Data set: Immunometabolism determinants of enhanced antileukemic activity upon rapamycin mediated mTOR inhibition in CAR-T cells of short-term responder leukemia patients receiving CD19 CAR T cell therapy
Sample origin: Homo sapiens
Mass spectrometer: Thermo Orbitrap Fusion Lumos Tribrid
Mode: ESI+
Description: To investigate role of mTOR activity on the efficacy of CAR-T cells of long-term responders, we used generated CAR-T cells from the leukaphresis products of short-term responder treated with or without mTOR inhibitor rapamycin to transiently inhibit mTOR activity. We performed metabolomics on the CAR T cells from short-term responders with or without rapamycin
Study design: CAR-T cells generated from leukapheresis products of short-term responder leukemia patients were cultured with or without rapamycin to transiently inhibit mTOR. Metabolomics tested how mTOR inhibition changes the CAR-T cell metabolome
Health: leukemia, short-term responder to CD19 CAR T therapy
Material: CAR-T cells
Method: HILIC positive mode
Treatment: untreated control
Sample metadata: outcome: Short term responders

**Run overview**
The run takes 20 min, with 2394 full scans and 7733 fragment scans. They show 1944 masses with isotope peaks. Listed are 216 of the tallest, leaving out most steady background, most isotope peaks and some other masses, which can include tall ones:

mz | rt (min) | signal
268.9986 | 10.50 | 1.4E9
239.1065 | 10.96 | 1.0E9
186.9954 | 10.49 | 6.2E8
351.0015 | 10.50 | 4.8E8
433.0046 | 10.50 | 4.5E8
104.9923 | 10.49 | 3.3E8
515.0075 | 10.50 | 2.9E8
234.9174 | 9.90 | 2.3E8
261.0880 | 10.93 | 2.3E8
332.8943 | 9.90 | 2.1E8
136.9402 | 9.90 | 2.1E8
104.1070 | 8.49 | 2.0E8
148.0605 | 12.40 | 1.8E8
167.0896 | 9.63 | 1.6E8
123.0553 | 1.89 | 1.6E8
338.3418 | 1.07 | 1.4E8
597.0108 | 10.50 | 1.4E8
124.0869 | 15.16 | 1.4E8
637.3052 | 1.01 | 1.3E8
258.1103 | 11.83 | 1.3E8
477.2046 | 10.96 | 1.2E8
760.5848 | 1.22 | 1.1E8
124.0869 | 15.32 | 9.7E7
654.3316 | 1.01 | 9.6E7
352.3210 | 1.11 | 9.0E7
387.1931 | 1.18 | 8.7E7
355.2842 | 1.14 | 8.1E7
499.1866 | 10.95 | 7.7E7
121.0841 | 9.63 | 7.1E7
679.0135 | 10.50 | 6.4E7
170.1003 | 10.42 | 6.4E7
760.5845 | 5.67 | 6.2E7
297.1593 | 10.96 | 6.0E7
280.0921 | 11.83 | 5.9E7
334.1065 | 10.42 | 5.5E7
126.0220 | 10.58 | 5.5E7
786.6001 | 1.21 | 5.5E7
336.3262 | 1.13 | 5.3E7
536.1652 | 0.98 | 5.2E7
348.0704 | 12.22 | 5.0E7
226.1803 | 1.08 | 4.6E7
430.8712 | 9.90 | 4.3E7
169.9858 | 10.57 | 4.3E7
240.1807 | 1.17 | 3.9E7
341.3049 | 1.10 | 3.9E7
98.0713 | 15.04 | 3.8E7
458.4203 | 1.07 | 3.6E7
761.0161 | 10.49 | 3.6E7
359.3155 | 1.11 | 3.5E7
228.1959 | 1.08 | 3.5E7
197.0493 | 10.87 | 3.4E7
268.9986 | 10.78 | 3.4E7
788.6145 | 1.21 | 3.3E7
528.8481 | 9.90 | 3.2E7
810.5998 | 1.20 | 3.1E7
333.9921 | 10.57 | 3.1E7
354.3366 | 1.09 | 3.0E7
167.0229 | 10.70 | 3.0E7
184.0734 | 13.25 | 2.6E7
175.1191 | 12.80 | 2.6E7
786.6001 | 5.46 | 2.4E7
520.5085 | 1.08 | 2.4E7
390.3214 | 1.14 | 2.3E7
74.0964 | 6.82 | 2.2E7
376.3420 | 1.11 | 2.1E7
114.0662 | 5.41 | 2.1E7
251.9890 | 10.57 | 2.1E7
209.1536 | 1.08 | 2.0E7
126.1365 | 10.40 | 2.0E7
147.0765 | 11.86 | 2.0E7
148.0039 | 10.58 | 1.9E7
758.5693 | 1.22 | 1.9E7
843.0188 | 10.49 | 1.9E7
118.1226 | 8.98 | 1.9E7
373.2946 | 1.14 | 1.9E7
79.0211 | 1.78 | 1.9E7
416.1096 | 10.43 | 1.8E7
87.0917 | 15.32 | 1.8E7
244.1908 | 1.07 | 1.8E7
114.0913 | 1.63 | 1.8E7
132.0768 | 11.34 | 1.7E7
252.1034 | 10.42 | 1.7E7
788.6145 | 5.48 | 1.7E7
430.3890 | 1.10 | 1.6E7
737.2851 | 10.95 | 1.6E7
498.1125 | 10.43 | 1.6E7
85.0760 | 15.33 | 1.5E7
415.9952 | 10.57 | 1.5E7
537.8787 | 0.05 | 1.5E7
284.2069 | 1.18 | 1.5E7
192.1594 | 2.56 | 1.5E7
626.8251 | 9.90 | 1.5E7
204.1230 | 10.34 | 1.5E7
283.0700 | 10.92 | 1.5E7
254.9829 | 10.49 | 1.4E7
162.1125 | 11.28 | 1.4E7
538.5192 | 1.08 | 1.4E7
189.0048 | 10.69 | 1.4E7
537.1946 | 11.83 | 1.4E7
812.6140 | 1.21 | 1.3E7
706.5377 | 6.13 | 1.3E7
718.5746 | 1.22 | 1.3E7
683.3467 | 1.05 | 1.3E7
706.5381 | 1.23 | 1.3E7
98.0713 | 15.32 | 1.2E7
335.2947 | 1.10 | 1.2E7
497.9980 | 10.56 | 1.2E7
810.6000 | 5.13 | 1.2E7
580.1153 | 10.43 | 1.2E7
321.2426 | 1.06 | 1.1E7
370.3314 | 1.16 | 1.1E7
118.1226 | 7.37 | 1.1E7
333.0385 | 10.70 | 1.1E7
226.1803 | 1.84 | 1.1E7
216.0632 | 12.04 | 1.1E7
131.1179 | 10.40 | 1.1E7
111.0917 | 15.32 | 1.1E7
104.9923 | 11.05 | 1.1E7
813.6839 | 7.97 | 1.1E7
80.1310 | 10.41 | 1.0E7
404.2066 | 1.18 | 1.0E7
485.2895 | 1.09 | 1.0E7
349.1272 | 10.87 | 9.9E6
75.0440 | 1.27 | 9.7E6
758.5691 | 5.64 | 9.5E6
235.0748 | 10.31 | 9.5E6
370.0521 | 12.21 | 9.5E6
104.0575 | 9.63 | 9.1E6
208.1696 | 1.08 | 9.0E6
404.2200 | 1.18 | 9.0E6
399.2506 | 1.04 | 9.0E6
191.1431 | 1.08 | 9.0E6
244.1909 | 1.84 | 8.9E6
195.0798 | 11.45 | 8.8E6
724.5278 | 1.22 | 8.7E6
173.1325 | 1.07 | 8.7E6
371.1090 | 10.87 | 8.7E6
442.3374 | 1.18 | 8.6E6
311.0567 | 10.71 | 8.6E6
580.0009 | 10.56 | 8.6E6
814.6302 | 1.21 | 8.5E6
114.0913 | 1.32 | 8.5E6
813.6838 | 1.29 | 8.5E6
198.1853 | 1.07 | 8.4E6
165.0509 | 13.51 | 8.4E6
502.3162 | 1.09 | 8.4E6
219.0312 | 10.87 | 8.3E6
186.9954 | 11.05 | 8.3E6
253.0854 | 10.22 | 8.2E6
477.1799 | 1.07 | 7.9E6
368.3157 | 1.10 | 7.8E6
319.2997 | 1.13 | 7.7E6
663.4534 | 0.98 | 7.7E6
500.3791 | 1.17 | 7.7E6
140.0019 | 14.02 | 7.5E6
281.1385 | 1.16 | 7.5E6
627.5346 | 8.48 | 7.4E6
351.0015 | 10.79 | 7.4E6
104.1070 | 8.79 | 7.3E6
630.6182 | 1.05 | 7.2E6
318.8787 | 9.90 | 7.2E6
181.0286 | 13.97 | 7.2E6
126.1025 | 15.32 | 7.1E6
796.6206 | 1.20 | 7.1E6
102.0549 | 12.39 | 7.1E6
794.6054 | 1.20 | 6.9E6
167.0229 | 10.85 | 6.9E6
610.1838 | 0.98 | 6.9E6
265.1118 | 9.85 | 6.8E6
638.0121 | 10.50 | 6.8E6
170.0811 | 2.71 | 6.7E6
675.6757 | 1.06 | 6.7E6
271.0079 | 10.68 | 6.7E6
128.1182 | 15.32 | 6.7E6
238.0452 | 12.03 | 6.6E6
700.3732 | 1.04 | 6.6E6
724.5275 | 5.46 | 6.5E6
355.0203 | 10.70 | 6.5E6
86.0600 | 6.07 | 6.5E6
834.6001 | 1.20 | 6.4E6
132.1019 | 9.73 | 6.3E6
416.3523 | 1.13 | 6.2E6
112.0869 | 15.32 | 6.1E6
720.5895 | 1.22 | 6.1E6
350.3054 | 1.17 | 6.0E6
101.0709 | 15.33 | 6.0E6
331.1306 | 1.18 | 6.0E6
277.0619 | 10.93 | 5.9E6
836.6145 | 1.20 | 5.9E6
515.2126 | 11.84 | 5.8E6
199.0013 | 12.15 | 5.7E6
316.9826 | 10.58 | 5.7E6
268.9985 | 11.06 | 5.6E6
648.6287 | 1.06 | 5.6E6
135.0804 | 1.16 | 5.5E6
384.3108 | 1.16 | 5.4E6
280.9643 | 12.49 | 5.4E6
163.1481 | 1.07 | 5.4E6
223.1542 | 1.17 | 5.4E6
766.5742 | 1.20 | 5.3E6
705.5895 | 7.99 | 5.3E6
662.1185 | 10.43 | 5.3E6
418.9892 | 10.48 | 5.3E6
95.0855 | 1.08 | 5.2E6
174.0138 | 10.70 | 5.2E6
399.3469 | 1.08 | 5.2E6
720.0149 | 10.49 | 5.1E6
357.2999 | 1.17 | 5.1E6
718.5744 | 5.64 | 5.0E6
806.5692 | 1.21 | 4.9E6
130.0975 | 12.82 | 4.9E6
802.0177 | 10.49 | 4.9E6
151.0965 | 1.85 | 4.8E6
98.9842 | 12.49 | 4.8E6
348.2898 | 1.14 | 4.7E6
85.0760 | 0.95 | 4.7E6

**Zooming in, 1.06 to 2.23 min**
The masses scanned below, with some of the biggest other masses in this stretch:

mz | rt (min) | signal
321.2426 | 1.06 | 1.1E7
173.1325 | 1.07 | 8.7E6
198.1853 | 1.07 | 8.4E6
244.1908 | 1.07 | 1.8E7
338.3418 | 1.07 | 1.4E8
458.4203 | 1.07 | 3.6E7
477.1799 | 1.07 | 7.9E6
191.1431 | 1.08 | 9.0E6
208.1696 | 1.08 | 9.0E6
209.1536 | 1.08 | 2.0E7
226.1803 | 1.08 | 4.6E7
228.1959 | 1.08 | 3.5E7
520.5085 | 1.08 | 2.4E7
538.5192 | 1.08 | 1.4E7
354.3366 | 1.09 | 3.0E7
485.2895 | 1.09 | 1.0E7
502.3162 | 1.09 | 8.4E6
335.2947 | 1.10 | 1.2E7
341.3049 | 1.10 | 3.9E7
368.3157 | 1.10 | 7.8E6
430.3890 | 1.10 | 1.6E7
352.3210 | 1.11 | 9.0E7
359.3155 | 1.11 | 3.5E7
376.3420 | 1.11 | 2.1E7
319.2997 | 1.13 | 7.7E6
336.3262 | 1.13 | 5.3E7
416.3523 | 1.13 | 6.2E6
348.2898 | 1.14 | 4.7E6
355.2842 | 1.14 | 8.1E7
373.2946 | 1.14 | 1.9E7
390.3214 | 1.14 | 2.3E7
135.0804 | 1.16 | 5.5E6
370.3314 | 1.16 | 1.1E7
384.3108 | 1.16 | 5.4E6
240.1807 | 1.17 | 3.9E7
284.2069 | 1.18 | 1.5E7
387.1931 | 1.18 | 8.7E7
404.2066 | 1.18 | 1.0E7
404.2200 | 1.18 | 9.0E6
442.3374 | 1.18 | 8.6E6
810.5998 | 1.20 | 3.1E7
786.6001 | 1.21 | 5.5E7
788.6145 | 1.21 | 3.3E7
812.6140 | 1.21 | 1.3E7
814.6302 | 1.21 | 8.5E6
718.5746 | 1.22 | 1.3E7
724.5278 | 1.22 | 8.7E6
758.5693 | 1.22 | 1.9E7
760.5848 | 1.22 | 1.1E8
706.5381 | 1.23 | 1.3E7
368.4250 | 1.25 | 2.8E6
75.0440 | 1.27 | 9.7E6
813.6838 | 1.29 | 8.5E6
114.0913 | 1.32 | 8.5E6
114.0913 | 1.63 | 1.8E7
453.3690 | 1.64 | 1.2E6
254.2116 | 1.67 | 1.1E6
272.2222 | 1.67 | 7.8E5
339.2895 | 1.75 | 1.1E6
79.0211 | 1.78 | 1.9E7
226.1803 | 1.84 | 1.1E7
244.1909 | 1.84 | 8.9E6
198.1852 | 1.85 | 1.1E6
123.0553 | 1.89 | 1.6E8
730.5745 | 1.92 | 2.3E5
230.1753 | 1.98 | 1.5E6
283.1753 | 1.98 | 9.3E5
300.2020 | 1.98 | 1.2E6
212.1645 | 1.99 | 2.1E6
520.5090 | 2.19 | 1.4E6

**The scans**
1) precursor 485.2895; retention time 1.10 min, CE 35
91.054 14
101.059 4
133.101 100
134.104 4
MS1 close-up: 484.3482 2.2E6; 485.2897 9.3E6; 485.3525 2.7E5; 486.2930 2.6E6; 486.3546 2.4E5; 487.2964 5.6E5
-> [M+H]+ of C29H40O6; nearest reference CCCc1ccc(C2OC(C(O)CO)C3OC(c4ccc(CCC)cc4)OC(CCC)C3O2)cc1, or a close isomer.
Fragment ions: 91.054 = C7H7+; 133.101 = C10H13+

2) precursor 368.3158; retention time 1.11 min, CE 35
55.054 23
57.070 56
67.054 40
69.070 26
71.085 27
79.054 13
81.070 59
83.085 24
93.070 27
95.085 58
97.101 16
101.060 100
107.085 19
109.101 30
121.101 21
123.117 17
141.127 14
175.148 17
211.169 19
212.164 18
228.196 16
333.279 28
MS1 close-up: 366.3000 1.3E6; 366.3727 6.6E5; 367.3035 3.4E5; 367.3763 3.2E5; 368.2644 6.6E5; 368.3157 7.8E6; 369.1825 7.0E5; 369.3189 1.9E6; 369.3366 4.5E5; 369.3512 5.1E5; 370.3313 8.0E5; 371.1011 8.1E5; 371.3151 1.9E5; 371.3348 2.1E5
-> Composition C22H42NO3+; not identified further.
Fragment ions: 55.054 = C4H7+; 57.070 = C4H9+; 67.054 = C5H7+; 69.070 = C5H9+; 71.085 = C5H11+; 79.054 = C6H7+; 81.070 = C6H9+; 83.085 = C6H11+; 93.070 = C7H9+; 95.085 = C7H11+; 97.101 = C7H13+; 101.060 = C5H9O2+; 107.085 = C8H11+; 109.101 = C8H13+; 121.101 = C9H13+; 123.117 = C9H15+; 141.127 = C9H17O+; 175.148 = C13H19+; 211.169 = C13H23O2+; 212.164 = C12H22NO2+; 228.196 = C13H26NO2+; 333.279 = C22H37O2+ (loss of H2O + NH3)

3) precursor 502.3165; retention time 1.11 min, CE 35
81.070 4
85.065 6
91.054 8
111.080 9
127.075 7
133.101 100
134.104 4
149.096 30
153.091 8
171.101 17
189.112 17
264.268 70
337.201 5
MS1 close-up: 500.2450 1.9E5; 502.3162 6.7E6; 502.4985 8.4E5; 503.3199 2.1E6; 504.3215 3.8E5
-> Comes out with scan 1, and the two masses fit one molecule, C29H40O6, as [M+H]+ there and [M+NH4]+ here. So this ion is probably C29H44NO6+.
Fragment ions: 81.070 = C6H9+; 85.065 = C5H9O+; 91.054 = C7H7+; 111.080 = C7H11O+; 127.075 = C7H11O2+; 133.101 = C10H13+; 149.096 = C10H13O+; 153.091 = C9H13O2+; 171.101 = C9H15O3+; 189.112 = C9H17O4+; 264.268 = C18H34N+; 337.201 = C19H29O5+

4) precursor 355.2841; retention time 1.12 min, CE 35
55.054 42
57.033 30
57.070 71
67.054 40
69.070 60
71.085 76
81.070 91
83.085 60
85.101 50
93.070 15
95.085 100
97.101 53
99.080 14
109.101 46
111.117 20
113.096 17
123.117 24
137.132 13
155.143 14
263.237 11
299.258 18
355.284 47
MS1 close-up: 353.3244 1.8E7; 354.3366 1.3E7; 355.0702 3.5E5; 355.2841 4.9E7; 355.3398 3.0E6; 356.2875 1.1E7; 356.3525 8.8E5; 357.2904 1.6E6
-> Composition C21H39O4+; not identified further.
Fragment ions: 55.054 = C4H7+; 57.033 = C3H5O+; 57.070 = C4H9+; 67.054 = C5H7+; 69.070 = C5H9+; 71.085 = C5H11+; 81.070 = C6H9+; 83.085 = C6H11+; 85.101 = C6H13+; 93.070 = C7H9+; 95.085 = C7H11+; 97.101 = C7H13+; 99.080 = C6H11O+; 109.101 = C8H13+; 111.117 = C8H15+; 113.096 = C7H13O+; 123.117 = C9H15+; 137.132 = C10H17+; 155.143 = C10H19O+; 263.237 = C18H31O+ (loss of C3H8O3); 299.258 = C18H35O3+ (loss of C3H4O); 355.284 = C21H39O4+ precursor

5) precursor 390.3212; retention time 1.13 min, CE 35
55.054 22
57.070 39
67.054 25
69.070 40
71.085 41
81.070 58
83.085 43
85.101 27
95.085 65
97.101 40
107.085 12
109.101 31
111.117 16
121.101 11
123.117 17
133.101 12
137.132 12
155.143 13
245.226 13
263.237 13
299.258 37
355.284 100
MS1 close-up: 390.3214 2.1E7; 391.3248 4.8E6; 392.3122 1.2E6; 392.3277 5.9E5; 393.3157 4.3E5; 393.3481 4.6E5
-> A weak lead: MG 18:1;O, C21H40O5, [M+NH4]+.
Fragment ions: 55.054 = C4H7+; 57.070 = C4H9+; 67.054 = C5H7+; 69.070 = C5H9+; 71.085 = C5H11+; 81.070 = C6H9+; 83.085 = C6H11+; 85.101 = C6H13+; 95.085 = C7H11+; 97.101 = C7H13+; 107.085 = C8H11+; 109.101 = C8H13+; 111.117 = C8H15+; 121.101 = C9H13+; 123.117 = C9H15+; 133.101 = C10H13+; 137.132 = C10H17+; 155.143 = C10H19O+; 245.226 = C18H29+; 263.237 = C18H31O+; 299.258 = C18H35O3+ (loss of C3H9NO2); 355.284 = C21H39O4+ (loss of H2O + NH3)

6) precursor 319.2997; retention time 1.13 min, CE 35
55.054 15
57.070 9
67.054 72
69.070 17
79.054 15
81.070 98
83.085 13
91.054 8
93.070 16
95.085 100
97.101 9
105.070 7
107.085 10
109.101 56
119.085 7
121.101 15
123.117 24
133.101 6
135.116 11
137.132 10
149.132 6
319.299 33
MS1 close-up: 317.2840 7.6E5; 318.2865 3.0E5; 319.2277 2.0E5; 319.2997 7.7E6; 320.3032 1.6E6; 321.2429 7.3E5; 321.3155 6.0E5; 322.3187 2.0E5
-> Composition C22H39O+; not identified further. Likely class: Fatty Acyls.
Fragment ions: 55.054 = C4H7+; 57.070 = C4H9+; 67.054 = C5H7+; 69.070 = C5H9+; 79.054 = C6H7+; 81.070 = C6H9+; 83.085 = C6H11+; 91.054 = C7H7+; 93.070 = C7H9+; 95.085 = C7H11+; 97.101 = C7H13+; 105.070 = C8H9+; 107.085 = C8H11+; 109.101 = C8H13+; 119.085 = C9H11+; 121.101 = C9H13+; 123.117 = C9H15+; 133.101 = C10H13+; 135.116 = C10H15+; 137.132 = C10H17+; 149.132 = C11H17+; 319.299 = C22H39O+ precursor

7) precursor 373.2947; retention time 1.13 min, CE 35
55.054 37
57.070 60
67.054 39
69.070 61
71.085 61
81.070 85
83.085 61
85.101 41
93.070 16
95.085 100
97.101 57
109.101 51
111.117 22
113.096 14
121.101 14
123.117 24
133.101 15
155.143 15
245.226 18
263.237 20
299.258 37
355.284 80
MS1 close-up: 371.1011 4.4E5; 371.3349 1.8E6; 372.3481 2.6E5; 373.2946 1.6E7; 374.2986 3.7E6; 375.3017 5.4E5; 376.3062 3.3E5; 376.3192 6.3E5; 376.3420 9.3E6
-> Elutes with scan 5, and the two masses fit one molecule, C21H40O5, as [M+NH4]+ there and [M+H]+ here. The ion is then C21H41O5+.
Fragment ions: 55.054 = C4H7+; 57.070 = C4H9+; 67.054 = C5H7+; 69.070 = C5H9+; 71.085 = C5H11+; 81.070 = C6H9+; 83.085 = C6H11+; 85.101 = C6H13+; 93.070 = C7H9+; 95.085 = C7H11+; 97.101 = C7H13+; 109.101 = C8H13+; 111.117 = C8H15+; 113.096 = C7H13O+; 121.101 = C9H13+; 123.117 = C9H15+; 133.101 = C10H13+; 155.143 = C10H19O+; 245.226 = C18H29+; 263.237 = C18H31O+; 299.258 = C18H35O3+ (loss of C3H6O2); 355.284 = C21H39O4+ (loss of H2O)

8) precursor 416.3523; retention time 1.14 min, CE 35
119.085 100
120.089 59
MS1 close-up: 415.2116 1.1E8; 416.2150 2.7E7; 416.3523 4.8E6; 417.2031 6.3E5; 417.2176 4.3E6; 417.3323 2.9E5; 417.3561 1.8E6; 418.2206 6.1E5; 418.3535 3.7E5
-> Composition C27H46NO2+; not identified further.
Fragment ions: 119.085 = C9H11+

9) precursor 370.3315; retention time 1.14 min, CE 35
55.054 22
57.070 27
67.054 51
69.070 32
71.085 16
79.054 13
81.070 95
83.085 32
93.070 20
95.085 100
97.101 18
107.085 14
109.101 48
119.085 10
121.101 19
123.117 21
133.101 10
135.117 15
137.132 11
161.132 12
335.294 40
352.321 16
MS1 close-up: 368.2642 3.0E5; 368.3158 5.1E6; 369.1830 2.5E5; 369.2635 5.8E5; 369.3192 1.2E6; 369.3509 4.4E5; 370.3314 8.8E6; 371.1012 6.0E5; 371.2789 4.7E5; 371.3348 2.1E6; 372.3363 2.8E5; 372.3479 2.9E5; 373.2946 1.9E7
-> Ion C22H44NO3+, likely [M+H]+ of C22H43NO3; structure open.
Fragment ions: 55.054 = C4H7+; 57.070 = C4H9+; 67.054 = C5H7+; 69.070 = C5H9+; 71.085 = C5H11+; 79.054 = C6H7+; 81.070 = C6H9+; 83.085 = C6H11+; 93.070 = C7H9+; 95.085 = C7H11+; 97.101 = C7H13+; 107.085 = C8H11+; 109.101 = C8H13+; 119.085 = C9H11+; 121.101 = C9H13+; 123.117 = C9H15+; 133.101 = C10H13+; 135.117 = C10H15+; 137.132 = C10H17+; 161.132 = C12H17+; 335.294 = C22H39O2+ (loss of H2O + NH3); 352.321 = C22H42NO2+ (loss of H2O)

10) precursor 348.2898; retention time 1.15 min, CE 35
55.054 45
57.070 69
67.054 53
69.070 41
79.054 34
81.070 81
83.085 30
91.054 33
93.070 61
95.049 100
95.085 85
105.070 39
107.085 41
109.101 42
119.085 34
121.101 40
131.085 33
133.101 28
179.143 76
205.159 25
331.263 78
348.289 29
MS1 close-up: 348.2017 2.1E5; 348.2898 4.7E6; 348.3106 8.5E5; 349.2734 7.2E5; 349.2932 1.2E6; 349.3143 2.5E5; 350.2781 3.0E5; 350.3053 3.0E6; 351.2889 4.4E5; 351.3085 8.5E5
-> Ion formula probably C22H38NO2+.
Fragment ions: 55.054 = C4H7+; 57.070 = C4H9+; 67.054 = C5H7+; 69.070 = C5H9+; 79.054 = C6H7+; 81.070 = C6H9+; 83.085 = C6H11+; 91.054 = C7H7+; 93.070 = C7H9+; 95.049 = C6H7O+; 95.085 = C7H11+; 105.070 = C8H9+; 107.085 = C8H11+; 109.101 = C8H13+; 119.085 = C9H11+; 121.101 = C9H13+; 131.085 = C10H11+; 133.101 = C10H13+; 179.143 = C12H19O+; 205.159 = C14H21O+; 331.263 = C22H35O2+ (loss of NH3); 348.289 = C22H38NO2+ precursor

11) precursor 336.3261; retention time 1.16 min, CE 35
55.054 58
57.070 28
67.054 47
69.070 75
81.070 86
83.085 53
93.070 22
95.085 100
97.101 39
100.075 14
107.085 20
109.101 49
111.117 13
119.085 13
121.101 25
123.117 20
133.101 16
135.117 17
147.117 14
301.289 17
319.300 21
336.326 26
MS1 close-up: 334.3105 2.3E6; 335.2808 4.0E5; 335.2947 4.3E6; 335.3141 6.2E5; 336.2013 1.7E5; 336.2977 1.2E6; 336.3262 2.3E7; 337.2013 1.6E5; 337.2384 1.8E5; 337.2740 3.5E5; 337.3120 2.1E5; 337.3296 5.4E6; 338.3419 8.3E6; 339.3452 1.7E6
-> A weak lead: FA 22:2 amide, C22H41NO, [M+H]+.
Fragment ions: 55.054 = C4H7+; 57.070 = C4H9+; 67.054 = C5H7+; 69.070 = C5H9+; 81.070 = C6H9+; 83.085 = C6H11+; 93.070 = C7H9+; 95.085 = C7H11+; 97.101 = C7H13+; 100.075 = C5H10NO+; 107.085 = C8H11+; 109.101 = C8H13+; 111.117 = C8H15+; 119.085 = C9H11+; 121.101 = C9H13+; 123.117 = C9H15+; 133.101 = C10H13+; 135.117 = C10H15+; 147.117 = C11H15+; 301.289 = C22H37+ (loss of H2O + NH3); 319.300 = C22H39O+ (loss of NH3); 336.326 = C22H42NO+ precursor

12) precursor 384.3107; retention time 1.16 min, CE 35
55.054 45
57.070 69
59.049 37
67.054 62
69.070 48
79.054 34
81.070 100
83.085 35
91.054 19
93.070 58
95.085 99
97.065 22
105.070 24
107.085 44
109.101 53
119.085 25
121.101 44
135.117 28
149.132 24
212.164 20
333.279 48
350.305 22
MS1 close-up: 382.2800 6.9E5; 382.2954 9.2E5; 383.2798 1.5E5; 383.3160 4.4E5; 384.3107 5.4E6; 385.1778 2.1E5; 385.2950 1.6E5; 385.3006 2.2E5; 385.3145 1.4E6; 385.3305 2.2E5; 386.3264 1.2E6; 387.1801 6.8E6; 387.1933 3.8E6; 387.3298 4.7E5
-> Composition C22H42NO4+; not identified further.
Fragment ions: 55.054 = C4H7+; 57.070 = C4H9+; 59.049 = C3H7O+; 67.054 = C5H7+; 69.070 = C5H9+; 79.054 = C6H7+; 81.070 = C6H9+; 83.085 = C6H11+; 91.054 = C7H7+; 93.070 = C7H9+; 95.085 = C7H11+; 97.065 = C6H9O+; 105.070 = C8H9+; 107.085 = C8H11+; 109.101 = C8H13+; 119.085 = C9H11+; 121.101 = C9H13+; 135.117 = C10H15+; 149.132 = C11H17+; 212.164 = C12H22NO2+

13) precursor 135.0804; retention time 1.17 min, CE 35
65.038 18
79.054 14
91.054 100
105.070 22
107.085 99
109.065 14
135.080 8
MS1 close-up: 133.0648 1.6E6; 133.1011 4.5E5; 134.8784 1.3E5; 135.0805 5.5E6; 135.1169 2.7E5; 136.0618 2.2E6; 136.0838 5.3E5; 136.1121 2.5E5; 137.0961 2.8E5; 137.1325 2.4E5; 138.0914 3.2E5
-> Composition C9H11O+; not identified further.
Fragment ions: 65.038 = C5H5+ (loss of C4H6O); 79.054 = C6H7+ (loss of C3H4O); 91.054 = C7H7+ (loss of C2H4O); 105.070 = C8H9+ (loss of CH2O); 107.085 = C8H11+ (loss of CO); 109.065 = C7H9O+ (loss of C2H2); 135.080 = C9H11O+ precursor

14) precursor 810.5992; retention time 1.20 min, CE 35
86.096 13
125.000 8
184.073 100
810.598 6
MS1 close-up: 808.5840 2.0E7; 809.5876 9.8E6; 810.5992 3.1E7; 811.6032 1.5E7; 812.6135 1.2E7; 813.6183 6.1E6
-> Composition C44H86NNaO8P+; not identified further. Another ion of the same compound would help confirm this.
Fragment ions: 86.096 = C5H12N+; 810.598 = C44H86NNaO8P+ precursor

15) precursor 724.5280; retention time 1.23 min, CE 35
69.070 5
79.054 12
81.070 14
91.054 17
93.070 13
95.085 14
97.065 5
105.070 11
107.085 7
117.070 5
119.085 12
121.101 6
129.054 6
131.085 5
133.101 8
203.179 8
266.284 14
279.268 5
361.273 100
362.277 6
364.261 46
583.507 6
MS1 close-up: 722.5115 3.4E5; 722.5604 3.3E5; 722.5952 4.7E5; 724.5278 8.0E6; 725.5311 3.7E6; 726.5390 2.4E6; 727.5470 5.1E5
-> [M+H]+ of PE O-36:5, C41H74NO7P.
Fragment ions: 69.070 = C5H9+; 79.054 = C6H7+; 81.070 = C6H9+; 91.054 = C7H7+; 93.070 = C7H9+; 95.085 = C7H11+; 97.065 = C6H9O+; 105.070 = C8H9+; 107.085 = C8H11+; 117.070 = C9H9+; 119.085 = C9H11+; 121.101 = C9H13+; 129.054 = C6H9O3+; 131.085 = C10H11+; 133.101 = C10H13+; 203.179 = C15H23+; 266.284 = C18H36N+; 279.268 = C19H35O+; 361.273 = C23H37O3+; 364.261 = C18H39NO4P+; 583.507 = C39H67O3+

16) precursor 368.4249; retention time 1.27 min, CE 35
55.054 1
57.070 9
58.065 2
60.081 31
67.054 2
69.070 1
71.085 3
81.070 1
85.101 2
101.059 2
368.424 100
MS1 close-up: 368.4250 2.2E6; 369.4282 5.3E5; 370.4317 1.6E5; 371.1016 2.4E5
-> Composition C25H54N+; not identified further. Likely class: Organonitrogen compounds.
Fragment ions: 55.054 = C4H7+; 57.070 = C4H9+; 58.065 = C3H8N+; 60.081 = C3H10N+; 69.070 = C5H9+; 71.085 = C5H11+; 85.101 = C6H13+; 368.424 = C25H54N+ precursor

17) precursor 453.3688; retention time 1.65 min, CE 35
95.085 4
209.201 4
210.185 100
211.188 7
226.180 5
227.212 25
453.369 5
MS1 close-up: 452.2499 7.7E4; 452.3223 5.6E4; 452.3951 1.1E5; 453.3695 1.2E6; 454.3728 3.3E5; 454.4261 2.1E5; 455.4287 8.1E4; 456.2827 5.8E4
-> Ion formula probably C26H49N2O4+.
Fragment ions: 95.085 = C7H11+; 209.201 = C13H25N2+; 210.185 = C13H24NO+; 226.180 = C13H24NO2+; 227.212 = C13H27N2O+; 453.369 = C26H49N2O4+ precursor

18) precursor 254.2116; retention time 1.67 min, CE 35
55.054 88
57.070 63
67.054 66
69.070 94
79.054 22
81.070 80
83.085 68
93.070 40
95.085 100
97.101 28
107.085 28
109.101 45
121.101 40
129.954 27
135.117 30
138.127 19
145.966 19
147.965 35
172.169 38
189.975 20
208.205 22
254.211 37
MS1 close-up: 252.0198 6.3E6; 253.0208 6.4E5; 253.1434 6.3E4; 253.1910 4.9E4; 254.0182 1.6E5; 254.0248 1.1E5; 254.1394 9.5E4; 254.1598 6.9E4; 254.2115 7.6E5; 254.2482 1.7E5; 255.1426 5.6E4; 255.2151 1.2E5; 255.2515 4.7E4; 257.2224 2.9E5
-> Composition C15H28NO2+; not identified further.
Fragment ions: 55.054 = C4H7+; 57.070 = C4H9+; 67.054 = C5H7+; 69.070 = C5H9+; 79.054 = C6H7+; 81.070 = C6H9+; 83.085 = C6H11+; 93.070 = C7H9+; 95.085 = C7H11+; 97.101 = C7H13+; 107.085 = C8H11+; 109.101 = C8H13+; 121.101 = C9H13+; 135.117 = C10H15+; 138.127 = C9H16N+; 172.169 = C10H22NO+ (loss of C5H6O); 208.205 = C14H26N+ (loss of CH2O2); 254.211 = C15H28NO2+ precursor

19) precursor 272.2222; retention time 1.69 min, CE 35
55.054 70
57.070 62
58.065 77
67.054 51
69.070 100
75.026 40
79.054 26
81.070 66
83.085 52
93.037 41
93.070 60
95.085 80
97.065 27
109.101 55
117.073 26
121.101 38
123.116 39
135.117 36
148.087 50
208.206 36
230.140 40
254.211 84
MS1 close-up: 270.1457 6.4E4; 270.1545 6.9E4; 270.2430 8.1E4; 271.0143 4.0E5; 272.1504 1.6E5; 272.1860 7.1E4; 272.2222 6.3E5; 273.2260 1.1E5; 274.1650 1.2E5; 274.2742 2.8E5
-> Composition C15H30NO3+; not identified further.
Chance of each structure for C15H29NO3 [M+H]+: 0.11 15-amino-15-oxopentadecanoic acid, NC(=O)CCCCCCCCCCCCCC(=O)O (in silico); 0.06 N-Dodecanoyl-N-methylglycine, CCCCCCCCCCCC(=O)N(C)CC(=O)O; 0.83 not listed
Fragment ions: 55.054 = C4H7+; 57.070 = C4H9+; 58.065 = C3H8N+; 67.054 = C5H7+; 69.070 = C5H9+; 79.054 = C6H7+; 81.070 = C6H9+; 83.085 = C6H11+; 93.070 = C7H9+; 95.085 = C7H11+; 97.065 = C6H9O+; 109.101 = C8H13+; 121.101 = C9H13+; 123.116 = C9H15+; 135.117 = C10H15+; 148.087 = C10H12O+•; 208.206 = C14H26N+ (loss of CH2O2 + H2O); 254.211 = C15H28NO2+ (loss of H2O)

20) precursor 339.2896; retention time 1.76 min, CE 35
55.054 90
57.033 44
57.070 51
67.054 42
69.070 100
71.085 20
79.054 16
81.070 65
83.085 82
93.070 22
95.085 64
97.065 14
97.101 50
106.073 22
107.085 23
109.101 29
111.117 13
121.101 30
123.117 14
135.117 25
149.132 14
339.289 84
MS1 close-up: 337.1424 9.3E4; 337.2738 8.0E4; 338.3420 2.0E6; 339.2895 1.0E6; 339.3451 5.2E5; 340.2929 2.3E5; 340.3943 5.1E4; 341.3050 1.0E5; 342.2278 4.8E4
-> Ion C21H39O3+, likely [M+H-H2O]+ of C21H40O4; structure open. Likely class: Glycerolipids.
Fragment ions: 55.054 = C4H7+; 57.033 = C3H5O+; 57.070 = C4H9+; 67.054 = C5H7+; 69.070 = C5H9+; 71.085 = C5H11+; 79.054 = C6H7+; 81.070 = C6H9+; 83.085 = C6H11+; 93.070 = C7H9+; 95.085 = C7H11+; 97.065 = C6H9O+; 97.101 = C7H13+; 107.085 = C8H11+; 109.101 = C8H13+; 111.117 = C8H15+; 121.101 = C9H13+; 123.117 = C9H15+; 135.117 = C10H15+; 149.132 = C11H17+; 339.289 = C21H39O3+ precursor

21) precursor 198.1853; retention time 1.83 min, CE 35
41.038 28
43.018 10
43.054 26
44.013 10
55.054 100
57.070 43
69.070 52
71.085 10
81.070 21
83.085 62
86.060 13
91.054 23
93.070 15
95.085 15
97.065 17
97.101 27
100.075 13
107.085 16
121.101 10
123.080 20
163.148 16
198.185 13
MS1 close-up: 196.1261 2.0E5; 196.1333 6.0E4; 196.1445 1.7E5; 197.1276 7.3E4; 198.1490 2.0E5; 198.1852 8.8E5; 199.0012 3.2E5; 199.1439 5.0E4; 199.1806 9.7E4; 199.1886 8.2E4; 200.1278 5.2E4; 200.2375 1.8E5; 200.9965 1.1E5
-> Composition C12H24NO+; not identified further.
Chance of each structure for C12H23NO [M+H]+: 0.37 Azacyclotridecan-2-one, O=C1CCCCCCCCCCCN1; 0.63 not listed
Fragment ions: 41.038 = C3H5+; 43.018 = C2H3O+; 43.054 = C3H7+; 44.013 = CH2NO+; 55.054 = C4H7+; 57.070 = C4H9+; 69.070 = C5H9+; 71.085 = C5H11+; 81.070 = C6H9+; 83.085 = C6H11+; 86.060 = C4H8NO+; 91.054 = C7H7+; 93.070 = C7H9+; 95.085 = C7H11+; 97.065 = C6H9O+; 97.101 = C7H13+; 100.075 = C5H10NO+ (loss of C7H14); 107.085 = C8H11+; 121.101 = C9H13+; 163.148 = C12H19+ (loss of H2O + NH3); 198.185 = C12H24NO+ precursor

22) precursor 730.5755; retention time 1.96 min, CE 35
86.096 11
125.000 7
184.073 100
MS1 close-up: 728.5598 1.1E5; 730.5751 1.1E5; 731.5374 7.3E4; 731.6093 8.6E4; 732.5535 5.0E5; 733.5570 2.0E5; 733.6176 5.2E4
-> Composition C41H81NO7P+; not identified further. Likely class: Glycerophospholipids.
Fragment ions: 86.096 = C5H12N+; 125.000 = C2H6O4P+; 184.073 = C5H15NO4P+

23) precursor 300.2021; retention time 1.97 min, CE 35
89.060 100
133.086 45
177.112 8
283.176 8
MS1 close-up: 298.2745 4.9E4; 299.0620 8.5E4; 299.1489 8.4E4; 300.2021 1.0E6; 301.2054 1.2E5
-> C12H26O7, seen as [M+NH4]+; assigned to Hexaethylene glycol, OCCOCCOCCOCCOCCOCCO.
Chance of each structure for C12H26O7 [M+NH4]+: 0.93 Hexaethylene glycol, OCCOCCOCCOCCOCCOCCO; 0.07 not listed
Fragment ions: 89.060 = C4H9O2+ (*CCOCCO); 133.086 = C6H13O3+ (*CCOCCOCCO)

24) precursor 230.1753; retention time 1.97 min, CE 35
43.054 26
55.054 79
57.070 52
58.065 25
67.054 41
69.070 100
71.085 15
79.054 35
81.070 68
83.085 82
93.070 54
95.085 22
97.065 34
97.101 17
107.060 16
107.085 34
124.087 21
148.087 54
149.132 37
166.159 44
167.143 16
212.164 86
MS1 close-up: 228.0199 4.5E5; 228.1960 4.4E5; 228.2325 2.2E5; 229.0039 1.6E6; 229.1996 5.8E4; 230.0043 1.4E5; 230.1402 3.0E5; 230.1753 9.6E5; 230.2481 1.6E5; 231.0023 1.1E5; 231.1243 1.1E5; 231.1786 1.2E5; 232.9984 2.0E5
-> Ion C12H24NO3+, likely [M+H]+ of C12H23NO3; structure open.
Chance of each structure for C12H23NO3 [M+H]+: 0.14 12-amino-12-oxododecanoic acid, NC(=O)CCCCCCCCCCC(=O)O (in silico); 0.86 not listed
Fragment ions: 43.054 = C3H7+; 55.054 = C4H7+; 57.070 = C4H9+; 58.065 = C3H8N+; 67.054 = C5H7+; 69.070 = C5H9+; 71.085 = C5H11+; 79.054 = C6H7+; 81.070 = C6H9+; 83.085 = C6H11+; 93.070 = C7H9+; 95.085 = C7H11+; 97.065 = C6H9O+; 97.101 = C7H13+; 107.085 = C8H11+; 149.132 = C11H17+; 166.159 = C11H20N+ (loss of CH2O2 + H2O); 167.143 = C11H19O+ (loss of CH5NO2); 212.164 = C12H22NO2+ (loss of H2O)

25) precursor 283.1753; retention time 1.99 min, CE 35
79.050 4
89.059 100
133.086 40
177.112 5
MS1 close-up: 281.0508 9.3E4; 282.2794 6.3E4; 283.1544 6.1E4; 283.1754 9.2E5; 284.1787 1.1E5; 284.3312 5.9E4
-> Comes out with scan 23, and together they fit one molecule, C12H26O7, as [M+NH4]+ there and [M+H]+ here. That would make the ion C12H27O7+.
Fragment ions: 89.059 = C4H9O2+; 133.086 = C6H13O3+; 177.112 = C8H17O4+

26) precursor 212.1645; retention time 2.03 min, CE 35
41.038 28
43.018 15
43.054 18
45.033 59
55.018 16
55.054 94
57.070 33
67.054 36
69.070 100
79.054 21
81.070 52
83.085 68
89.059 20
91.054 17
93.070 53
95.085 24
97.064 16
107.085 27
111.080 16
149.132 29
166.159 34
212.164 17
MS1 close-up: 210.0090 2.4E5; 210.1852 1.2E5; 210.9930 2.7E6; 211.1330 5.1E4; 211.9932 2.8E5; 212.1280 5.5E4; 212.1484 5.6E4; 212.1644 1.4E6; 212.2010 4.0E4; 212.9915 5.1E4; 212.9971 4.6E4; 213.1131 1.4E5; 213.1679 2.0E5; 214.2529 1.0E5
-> Elutes with scan 24, and the two masses fit one molecule, C12H23NO3, as [M+H]+ there and [M+H-H2O]+ here. That would make the ion C12H22NO2+.
Fragment ions: 55.018 = C3H3O+; 55.054 = C4H7+; 57.070 = C4H9+; 67.054 = C5H7+; 69.070 = C5H9+; 79.054 = C6H7+; 81.070 = C6H9+; 83.085 = C6H11+; 91.054 = C7H7+; 93.070 = C7H9+; 95.085 = C7H11+; 97.064 = C6H9O+; 107.085 = C8H11+; 111.080 = C7H11O+; 212.164 = C12H22NO2+ precursor

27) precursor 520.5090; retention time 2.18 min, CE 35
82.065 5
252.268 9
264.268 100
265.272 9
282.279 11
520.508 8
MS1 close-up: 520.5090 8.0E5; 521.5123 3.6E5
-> Composition C34H66NO2+; not identified further. Likely class: Sphingolipids.
Fragment ions: 82.065 = C5H8N+; 252.268 = C17H34N+; 264.268 = C18H34N+; 282.279 = C18H36NO+; 520.508 = C34H66NO2+ precursor

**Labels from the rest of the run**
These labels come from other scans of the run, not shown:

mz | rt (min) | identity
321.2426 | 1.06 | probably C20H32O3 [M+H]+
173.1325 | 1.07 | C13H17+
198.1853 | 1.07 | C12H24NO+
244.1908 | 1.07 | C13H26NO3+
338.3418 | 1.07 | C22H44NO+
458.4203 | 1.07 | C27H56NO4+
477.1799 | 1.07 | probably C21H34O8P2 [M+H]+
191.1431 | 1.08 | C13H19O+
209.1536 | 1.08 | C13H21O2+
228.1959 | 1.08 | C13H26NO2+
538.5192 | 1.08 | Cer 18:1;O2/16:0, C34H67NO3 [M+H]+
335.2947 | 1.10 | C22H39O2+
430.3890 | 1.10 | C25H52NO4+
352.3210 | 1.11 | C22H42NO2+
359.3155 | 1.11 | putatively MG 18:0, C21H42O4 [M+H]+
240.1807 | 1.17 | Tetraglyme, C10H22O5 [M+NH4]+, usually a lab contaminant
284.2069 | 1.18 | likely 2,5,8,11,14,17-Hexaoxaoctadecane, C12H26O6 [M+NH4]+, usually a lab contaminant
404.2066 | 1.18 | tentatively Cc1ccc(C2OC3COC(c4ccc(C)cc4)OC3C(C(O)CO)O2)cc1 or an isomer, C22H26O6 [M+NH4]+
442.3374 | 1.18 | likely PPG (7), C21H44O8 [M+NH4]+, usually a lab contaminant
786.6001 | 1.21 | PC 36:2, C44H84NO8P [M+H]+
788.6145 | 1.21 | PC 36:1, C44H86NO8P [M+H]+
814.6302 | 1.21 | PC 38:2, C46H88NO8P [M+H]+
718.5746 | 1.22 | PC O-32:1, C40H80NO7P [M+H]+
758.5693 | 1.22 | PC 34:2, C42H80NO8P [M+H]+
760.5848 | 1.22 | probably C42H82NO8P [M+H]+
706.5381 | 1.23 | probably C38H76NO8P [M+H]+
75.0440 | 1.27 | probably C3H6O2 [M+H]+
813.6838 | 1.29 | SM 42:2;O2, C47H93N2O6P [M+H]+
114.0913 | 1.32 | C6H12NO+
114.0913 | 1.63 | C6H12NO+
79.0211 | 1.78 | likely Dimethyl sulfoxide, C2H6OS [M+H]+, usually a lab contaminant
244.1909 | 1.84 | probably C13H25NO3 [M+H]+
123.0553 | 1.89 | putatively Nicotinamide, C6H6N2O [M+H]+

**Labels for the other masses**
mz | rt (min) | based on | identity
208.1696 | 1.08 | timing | probably [M+H-2H2O]+ of the molecule that gives 244.1908 (C13H25NO3)
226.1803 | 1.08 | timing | probably [M+H-H2O]+ of the molecule that gives 244.1908 (C13H25NO3)
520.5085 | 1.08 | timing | probably [M+H-H2O]+ of the molecule that gives 538.5192 (Cer 18:1;O2/16:0)
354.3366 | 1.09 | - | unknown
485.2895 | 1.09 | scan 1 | tentatively CCCc1ccc(C2OC(C(O)CO)C3OC(c4ccc(CCC)cc4)OC(CCC)C3O2)cc1 or an isomer, C29H40O6 [M+H]+
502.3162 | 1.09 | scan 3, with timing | probably [M+NH4]+ of the molecule that gives 485.2895 (C29H40O6)
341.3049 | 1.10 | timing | probably [M+H-H2O]+ of the molecule that gives 359.3155 (putatively MG 18:0)
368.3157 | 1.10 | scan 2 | C22H42NO3+
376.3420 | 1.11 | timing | probably [M+NH4]+ of the molecule that gives 359.3155 (putatively MG 18:0)
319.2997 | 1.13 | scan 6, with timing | probably [M+H-NH3]+ of the molecule that gives 336.3262 (tentatively FA 22:2 amide), usually a lab contaminant
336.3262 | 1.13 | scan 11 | tentatively FA 22:2 amide, C22H41NO [M+H]+, usually a lab contaminant
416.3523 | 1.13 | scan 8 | C27H46NO2+
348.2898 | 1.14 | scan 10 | tentatively C22H38NO2+
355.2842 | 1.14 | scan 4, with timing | probably [M+H-H2O]+ of the molecule that gives 390.3214 (tentatively MG 18:1;O)
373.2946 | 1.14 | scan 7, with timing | probably [M+H]+ of the molecule that gives 390.3214 (tentatively MG 18:1;O)
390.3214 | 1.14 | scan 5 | tentatively MG 18:1;O, C21H40O5 [M+NH4]+
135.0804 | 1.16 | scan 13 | C9H11O+
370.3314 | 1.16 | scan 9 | probably C22H43NO3 [M+H]+
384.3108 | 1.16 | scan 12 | C22H42NO4+
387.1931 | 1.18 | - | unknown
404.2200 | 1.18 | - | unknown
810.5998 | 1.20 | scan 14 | probably C44H86NNaO8P+
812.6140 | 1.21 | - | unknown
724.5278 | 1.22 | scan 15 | PE O-36:5, C41H74NO7P [M+H]+
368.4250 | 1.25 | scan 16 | C25H54N+
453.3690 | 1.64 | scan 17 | tentatively C26H49N2O4+
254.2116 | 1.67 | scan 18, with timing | C15H28NO2+, probably an in-source fragment of the molecule that gives 272.2222 (C15H30NO3+)
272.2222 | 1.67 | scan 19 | C15H30NO3+
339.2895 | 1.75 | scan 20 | probably C21H40O4 [M+H-H2O]+
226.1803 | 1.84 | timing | probably [M+H-H2O]+ of the molecule that gives 244.1909 (C13H25NO3)
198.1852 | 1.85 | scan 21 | C12H24NO+
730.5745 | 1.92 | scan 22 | C41H81NO7P+
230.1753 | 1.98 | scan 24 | probably C12H23NO3 [M+H]+
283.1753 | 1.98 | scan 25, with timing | probably [M+H]+ of the molecule that gives 300.2020 (Hexaethylene glycol), usually a lab contaminant
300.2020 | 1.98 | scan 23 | Hexaethylene glycol, C12H26O7 [M+NH4]+, usually a lab contaminant
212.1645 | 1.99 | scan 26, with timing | probably [M+H-H2O]+ of the molecule that gives 230.1753 (C12H23NO3)
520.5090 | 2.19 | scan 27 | C34H66NO2+

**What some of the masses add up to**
- At 1.07 min, 3 masses probably come from one molecule, C13H25NO3: 244.1908 [M+H]+, 226.1803 [M+H-H2O]+ and 208.1696 [M+H-2H2O]+.
- At 1.08 min, 2 masses probably come from one molecule, Cer 18:1;O2/16:0 (C34H67NO3): 538.5192 [M+H]+ and 520.5085 [M+H-H2O]+.
- At 1.09 min, 2 masses probably come from one molecule, tentatively CCCc1ccc(C2OC(C(O)CO)C3OC(c4ccc(CCC)cc4)OC(CCC)C3O2)cc1 or an isomer (C29H40O6): 485.2895 [M+H]+ and 502.3162 [M+NH4]+.
- At 1.11 min, 3 masses probably come from one molecule, putatively MG 18:0 (C21H42O4): 359.3155 [M+H]+, 376.3420 [M+NH4]+ and 341.3049 [M+H-H2O]+.
- At 1.13 min, 2 masses probably come from one molecule, tentatively FA 22:2 amide (C22H41NO), usually a lab contaminant: 336.3262 [M+H]+ and 319.2997 [M+H-NH3]+.
- At 1.14 min, 3 masses probably come from one molecule, tentatively MG 18:1;O (C21H40O5): 390.3214 [M+NH4]+, 373.2946 [M+H]+ and 355.2842 [M+H-H2O]+.
- At 1.84 min, 2 masses probably come from one molecule, C13H25NO3: 244.1909 [M+H]+ and 226.1803 [M+H-H2O]+.
- At 1.98 min, 2 masses probably come from one molecule, Hexaethylene glycol (C12H26O7), usually a lab contaminant: 300.2020 [M+NH4]+ and 283.1753 [M+H]+.
- At 1.98 min, 2 masses probably come from one molecule, C12H23NO3: 230.1753 [M+H]+ and 212.1645 [M+H-H2O]+.